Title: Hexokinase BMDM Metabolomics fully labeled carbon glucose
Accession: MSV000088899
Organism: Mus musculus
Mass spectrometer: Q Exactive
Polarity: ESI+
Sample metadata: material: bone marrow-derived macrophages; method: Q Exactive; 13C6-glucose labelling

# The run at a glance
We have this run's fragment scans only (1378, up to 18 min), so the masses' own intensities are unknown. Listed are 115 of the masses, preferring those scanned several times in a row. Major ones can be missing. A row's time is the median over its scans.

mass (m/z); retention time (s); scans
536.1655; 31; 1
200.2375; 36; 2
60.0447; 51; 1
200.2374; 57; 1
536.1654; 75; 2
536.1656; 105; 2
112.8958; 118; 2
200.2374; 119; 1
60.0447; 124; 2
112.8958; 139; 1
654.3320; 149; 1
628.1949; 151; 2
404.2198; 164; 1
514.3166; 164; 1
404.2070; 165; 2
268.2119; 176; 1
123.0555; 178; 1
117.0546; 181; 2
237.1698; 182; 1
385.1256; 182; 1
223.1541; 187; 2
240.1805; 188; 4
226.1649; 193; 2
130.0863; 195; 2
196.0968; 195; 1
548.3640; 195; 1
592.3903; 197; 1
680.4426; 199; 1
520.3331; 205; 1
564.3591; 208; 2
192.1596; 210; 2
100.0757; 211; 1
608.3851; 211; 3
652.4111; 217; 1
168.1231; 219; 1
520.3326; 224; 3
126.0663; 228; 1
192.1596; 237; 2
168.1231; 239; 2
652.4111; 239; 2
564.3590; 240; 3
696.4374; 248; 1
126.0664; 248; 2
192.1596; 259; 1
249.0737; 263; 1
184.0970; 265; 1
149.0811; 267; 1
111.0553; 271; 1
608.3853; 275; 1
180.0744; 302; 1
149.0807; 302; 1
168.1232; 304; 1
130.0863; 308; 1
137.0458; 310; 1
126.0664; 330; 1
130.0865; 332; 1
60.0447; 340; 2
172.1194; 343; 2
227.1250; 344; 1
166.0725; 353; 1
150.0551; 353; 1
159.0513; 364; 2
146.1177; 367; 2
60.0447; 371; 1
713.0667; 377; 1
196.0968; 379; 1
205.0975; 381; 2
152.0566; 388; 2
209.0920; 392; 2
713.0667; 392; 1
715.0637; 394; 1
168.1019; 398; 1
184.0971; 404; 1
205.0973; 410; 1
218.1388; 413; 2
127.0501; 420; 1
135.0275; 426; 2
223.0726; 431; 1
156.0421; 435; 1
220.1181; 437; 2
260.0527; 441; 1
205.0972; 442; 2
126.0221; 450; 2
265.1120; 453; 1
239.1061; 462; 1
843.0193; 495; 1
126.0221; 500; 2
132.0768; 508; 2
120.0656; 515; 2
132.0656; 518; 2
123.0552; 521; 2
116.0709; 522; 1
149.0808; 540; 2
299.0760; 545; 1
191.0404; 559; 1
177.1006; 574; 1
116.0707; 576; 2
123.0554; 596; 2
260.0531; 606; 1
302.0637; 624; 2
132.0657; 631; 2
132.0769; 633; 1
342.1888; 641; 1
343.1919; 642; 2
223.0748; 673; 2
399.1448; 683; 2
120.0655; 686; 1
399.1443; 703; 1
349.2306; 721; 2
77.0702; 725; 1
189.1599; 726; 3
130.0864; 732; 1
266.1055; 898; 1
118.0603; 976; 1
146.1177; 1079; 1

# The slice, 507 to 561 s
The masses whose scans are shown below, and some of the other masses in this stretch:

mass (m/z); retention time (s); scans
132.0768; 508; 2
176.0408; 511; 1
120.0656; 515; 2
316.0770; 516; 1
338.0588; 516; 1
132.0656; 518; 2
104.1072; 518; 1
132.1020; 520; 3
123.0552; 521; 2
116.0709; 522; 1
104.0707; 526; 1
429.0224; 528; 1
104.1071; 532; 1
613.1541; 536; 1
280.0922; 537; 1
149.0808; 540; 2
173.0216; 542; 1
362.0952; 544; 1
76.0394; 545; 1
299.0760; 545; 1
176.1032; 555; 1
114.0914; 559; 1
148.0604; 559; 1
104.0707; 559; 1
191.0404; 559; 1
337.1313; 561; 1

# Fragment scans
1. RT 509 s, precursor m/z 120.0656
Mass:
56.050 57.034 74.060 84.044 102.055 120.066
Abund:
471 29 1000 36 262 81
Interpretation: C4H10NO3+; most likely C4H9NO3 as [M+H]+. No structure assigned. Class: Carboxylic acids and derivatives.
Annotated peaks:
- m/z 120.066 C4H10NO3+ precursor
- m/z 102.055 C4H8NO2+ loss of H2O
- m/z 74.060 C3H8NO+ loss of CH2O2
- m/z 56.050 C3H6N+ loss of CH2O2 + H2O

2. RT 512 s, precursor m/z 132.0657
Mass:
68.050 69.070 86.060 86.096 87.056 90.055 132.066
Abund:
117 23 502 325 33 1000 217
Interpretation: [M+H]+ of C5H9NO3, probably N-acetylalanine, CC(=O)NC(C)C(=O)O. Class: Carboxylic acids and derivatives.
Annotated peaks:
- m/z 132.066 C5H10NO3+ precursor
- m/z 90.055 C3H8NO2+ loss of C2H2O
- m/z 86.060 C4H8NO+ loss of CH2O2
- m/z 68.050 C4H6N+ loss of CH2O2 + H2O
Possible structures for C5H9NO3 [M+H]+ (probability):
- N-acetylalanine, CC(=O)NC(C)C(=O)O 74%
- something else 26%

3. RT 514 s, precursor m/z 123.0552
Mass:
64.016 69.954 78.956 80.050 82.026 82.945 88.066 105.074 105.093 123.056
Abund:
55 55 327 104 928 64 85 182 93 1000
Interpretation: Composition C6H7N2O+; not identified further. Some main peaks are unassigned, so the spectrum may be mixed.

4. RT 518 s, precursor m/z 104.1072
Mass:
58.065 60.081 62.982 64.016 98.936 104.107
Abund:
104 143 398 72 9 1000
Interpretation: Composition C5H14NO+; not identified further.

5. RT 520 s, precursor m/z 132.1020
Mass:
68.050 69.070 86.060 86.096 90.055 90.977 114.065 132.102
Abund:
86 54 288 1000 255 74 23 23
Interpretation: C6H14NO2+; most likely C6H13NO2 as [M+H]+. No structure assigned. Class: Carboxylic acids and derivatives.
Annotated peaks:
- m/z 132.102 C6H14NO2+ precursor
- m/z 90.055 C3H8NO2+ loss of C3H6
- m/z 86.096 C5H12N+ loss of CH2O2
- m/z 86.060 C4H8NO+ loss of C2H6O
- m/z 69.070 C5H9+ loss of CH5NO2
- m/z 68.050 C4H6N+
Possible structures for C6H13NO2 [M+H]+ (probability):
- Leucine, CC(C)CC(N)C(=O)O 27%
- Isoleucine, CCC(C)C(N)C(=O)O 6%
- something else 67%

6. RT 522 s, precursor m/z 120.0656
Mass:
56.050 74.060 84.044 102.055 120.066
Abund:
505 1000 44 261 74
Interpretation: C4H10NO3+; most likely C4H9NO3 as [M+H]+. No structure assigned. Class: Carboxylic acids and derivatives.
Annotated peaks:
- m/z 120.066 C4H10NO3+ precursor
- m/z 102.055 C4H8NO2+ loss of H2O
- m/z 84.044 C4H6NO+ loss of 2 H2O
- m/z 74.060 C3H8NO+ loss of CH2O2
- m/z 56.050 C3H6N+ loss of CH2O2 + H2O

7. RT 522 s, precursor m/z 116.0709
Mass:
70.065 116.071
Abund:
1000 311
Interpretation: Proline, O=C(O)C1CCCN1; C5H9NO2, [M+H]+. No standard was run. Class: Carboxylic acids and derivatives.
Annotated peaks:
- m/z 116.071 C5H10NO2+ precursor
- m/z 70.065 C4H8N+ pyrrolinium (proline/pyrrolidine immonium)
Possible structures for C5H9NO2 [M+H]+ (probability):
- Proline, O=C(O)C1CCCN1 90%
- something else 10%

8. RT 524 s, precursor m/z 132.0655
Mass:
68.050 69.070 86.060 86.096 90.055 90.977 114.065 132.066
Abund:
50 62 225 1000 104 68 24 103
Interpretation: Composition C5H10NO3+; not identified further. Some main peaks are unassigned, so the spectrum may be mixed.

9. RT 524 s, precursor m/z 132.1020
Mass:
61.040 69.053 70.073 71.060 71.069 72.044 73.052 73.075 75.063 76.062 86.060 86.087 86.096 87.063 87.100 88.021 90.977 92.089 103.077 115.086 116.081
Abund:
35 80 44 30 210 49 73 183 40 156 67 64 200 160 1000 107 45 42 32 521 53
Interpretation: C6H14NO2+; most likely C6H13NO2 as [M+H]+. No structure assigned. Some main peaks are unassigned, so the spectrum may be mixed.

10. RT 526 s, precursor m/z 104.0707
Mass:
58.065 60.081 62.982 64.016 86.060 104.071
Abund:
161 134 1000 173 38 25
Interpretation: C4H10NO2+; most likely C4H9NO2 as [M+H]+. No structure assigned.

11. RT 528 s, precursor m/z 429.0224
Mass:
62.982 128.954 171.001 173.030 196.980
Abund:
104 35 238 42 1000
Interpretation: Reads as inorganic or metal-containing ion.

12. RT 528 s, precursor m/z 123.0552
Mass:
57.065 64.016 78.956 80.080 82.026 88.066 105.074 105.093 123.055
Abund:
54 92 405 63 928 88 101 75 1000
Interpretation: Composition C6H7N2O+; not identified further. Some main peaks are unassigned, so the spectrum may be mixed.

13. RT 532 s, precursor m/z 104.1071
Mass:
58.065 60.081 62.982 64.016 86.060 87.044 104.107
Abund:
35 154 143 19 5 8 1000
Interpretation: Choline, C[N+](C)(C)CCO; C5H14NO, [M]+. No standard was run. Class: Organonitrogen compounds.
Annotated peaks:
- m/z 104.107 C5H14NO+ precursor
- m/z 60.081 C3H10N+ protonated trimethylamine
- m/z 58.065 C3H8N+ dimethyliminium
Possible structures for C5H14NO [M]+ (probability):
- Choline, C[N+](C)(C)CCO 92%
- something else 8%

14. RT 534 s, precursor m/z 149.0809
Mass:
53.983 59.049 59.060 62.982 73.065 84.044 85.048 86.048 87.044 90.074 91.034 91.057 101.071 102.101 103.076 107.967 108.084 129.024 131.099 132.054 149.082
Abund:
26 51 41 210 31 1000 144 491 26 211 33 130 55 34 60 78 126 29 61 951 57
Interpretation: Tentative composition C6H13O4+. This spectrum alone may not be enough to confirm it. Some main peaks are unassigned, so the spectrum may be mixed.

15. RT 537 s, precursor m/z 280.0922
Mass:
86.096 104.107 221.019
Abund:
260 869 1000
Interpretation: Neutral formula C8H20NO6P ([M+Na]+); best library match Glycero-3-phosphocholine, SMILES C[N+](C)(C)CCOP(=O)([O-])OCC(O)CO. Class: Glycerophospholipids.
Annotated peaks:
- m/z 221.019 C5H11NaO6P+ from *CCOP(=O)([O-])OCC(O)CO
- m/z 104.107 C5H14NO+ choline
- m/z 86.096 C5H12N+

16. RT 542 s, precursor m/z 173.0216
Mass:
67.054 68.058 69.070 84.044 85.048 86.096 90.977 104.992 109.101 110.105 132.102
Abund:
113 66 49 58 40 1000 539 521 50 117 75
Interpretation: Fragments with one fitting formula: 84.044 C4H6NO+. Formula: undetermined. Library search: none.

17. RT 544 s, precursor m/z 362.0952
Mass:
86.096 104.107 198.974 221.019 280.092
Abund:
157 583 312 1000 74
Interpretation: Fragments with one fitting formula: 104.107 C5H14NO+, 86.096 C5H12N+. Often a marker: 104.107 (choline), 86.096 (leucine or isoleucine immonium); isomers are possible. Ranked ion formulas (unconfirmed): C16H22NNaO3PS+, score 0.11. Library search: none.

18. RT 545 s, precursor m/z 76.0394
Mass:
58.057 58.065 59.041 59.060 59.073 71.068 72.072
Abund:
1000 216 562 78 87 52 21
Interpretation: Composition C2H6NO2+; not identified further. Some main peaks are unassigned, so the spectrum may be mixed.

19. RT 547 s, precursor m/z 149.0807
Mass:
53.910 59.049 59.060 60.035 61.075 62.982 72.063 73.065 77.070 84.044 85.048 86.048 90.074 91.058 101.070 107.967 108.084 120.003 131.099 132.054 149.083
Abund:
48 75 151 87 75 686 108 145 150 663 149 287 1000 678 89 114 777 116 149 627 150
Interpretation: Neutral losses: NH3 to 132.054. Fragments with one fitting formula: 84.044 C4H6NO+, 73.065 C4H9O+, 59.049 C3H7O+. Often a marker: 84.044 (glutamate or glutamine fragment); isomers are possible. Formula: undetermined. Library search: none.

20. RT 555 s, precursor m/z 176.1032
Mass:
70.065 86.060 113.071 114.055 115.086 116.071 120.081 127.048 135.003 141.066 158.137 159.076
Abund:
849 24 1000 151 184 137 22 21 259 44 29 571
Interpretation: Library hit: Citrulline; C6H13N3O3; [M+H]+; O=C(O)C(N)CCCNC(N)=O. (Organic acids and derivatives > Carboxylic acids and derivatives).
Annotated peaks:
- m/z 159.076 C6H11N2O3+ loss of NH3
- m/z 116.071 C5H10NO2+ from *CCCC(N)C(=O)O
- m/z 115.086 C5H11N2O+ loss of CH3NO2
- m/z 114.055 C5H8NO2+ loss of CH6N2O
- m/z 113.071 C5H9N2O+ loss of CH5NO2
- m/z 70.065 C4H8N+

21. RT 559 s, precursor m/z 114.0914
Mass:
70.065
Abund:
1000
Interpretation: C6H12NO+; most likely C6H11NO as [M+H]+. No structure assigned.
Annotated peaks:
- m/z 70.065 C4H8N+ loss of C2H4O
Possible structures for C6H11NO [M+H]+ (probability):
- 2,4,5-trimethyl-2,5-dihydro-1,3-oxazole, CC1=NC(C)OC1C 26%
- something else 74%

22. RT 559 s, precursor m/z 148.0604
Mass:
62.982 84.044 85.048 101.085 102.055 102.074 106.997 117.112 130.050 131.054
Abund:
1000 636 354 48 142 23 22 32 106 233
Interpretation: [M+H]+ of C5H9NO4, probably glutamic acid, NC(CCC(=O)O)C(=O)O. Some main peaks are unassigned, so the spectrum may be mixed.

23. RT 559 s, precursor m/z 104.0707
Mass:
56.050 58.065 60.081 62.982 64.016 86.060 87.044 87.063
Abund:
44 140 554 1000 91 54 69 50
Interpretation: C4H10NO2+; most likely C4H9NO2 as [M+H]+. No structure assigned.

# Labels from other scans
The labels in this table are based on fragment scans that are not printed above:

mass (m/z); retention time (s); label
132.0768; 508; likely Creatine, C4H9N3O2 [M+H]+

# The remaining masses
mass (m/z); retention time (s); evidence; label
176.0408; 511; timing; probably [M+2Na-H]+ of the molecule that gives 132.0768 (likely Creatine)
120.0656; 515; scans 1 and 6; probably C4H9NO3 [M+H]+
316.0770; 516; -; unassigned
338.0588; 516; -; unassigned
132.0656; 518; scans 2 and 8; likely N-acetylalanine, C5H9NO3 [M+H]+
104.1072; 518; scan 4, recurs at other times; probably C5H14NO+ (perhaps background, or a peak's tail)
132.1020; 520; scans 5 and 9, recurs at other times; probably C6H13NO2 [M+H]+ (perhaps background, or a peak's tail)
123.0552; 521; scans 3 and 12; probably C6H7N2O+ (the spectrum may be mixed)
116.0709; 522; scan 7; Proline, C5H9NO2 [M+H]+
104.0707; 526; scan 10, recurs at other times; probably C4H9NO2 [M+H]+ (perhaps background, or a peak's tail)
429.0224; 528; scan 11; probably an inorganic or metal-containing ion
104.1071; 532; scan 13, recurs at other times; Choline, C5H14NO [M]+ (perhaps background, or a peak's tail)
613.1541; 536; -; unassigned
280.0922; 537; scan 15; putatively Glycero-3-phosphocholine, C8H20NO6P [M+Na]+
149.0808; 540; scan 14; tentatively C6H13O4+ (the spectrum may be mixed)
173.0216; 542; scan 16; unassigned
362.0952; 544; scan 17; unassigned
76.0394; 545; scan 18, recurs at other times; probably C2H6NO2+ (the spectrum may be mixed) (perhaps background, or a peak's tail)
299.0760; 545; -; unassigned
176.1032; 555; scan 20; putatively Citrulline, C6H13N3O3 [M+H]+
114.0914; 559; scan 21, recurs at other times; probably C6H11NO [M+H]+ (perhaps background, or a peak's tail)
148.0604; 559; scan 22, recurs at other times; likely glutamic acid, C5H9NO4 [M+H]+ (the spectrum may be mixed) (perhaps background, or a peak's tail)
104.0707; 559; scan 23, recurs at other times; probably C4H9NO2 [M+H]+ (perhaps background, or a peak's tail)
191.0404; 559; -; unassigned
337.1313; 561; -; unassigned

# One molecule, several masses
- At 508 s, 2 masses probably come from one molecule, likely Creatine (C4H9N3O2): 132.0768 [M+H]+ and 176.0408 [M+2Na-H]+.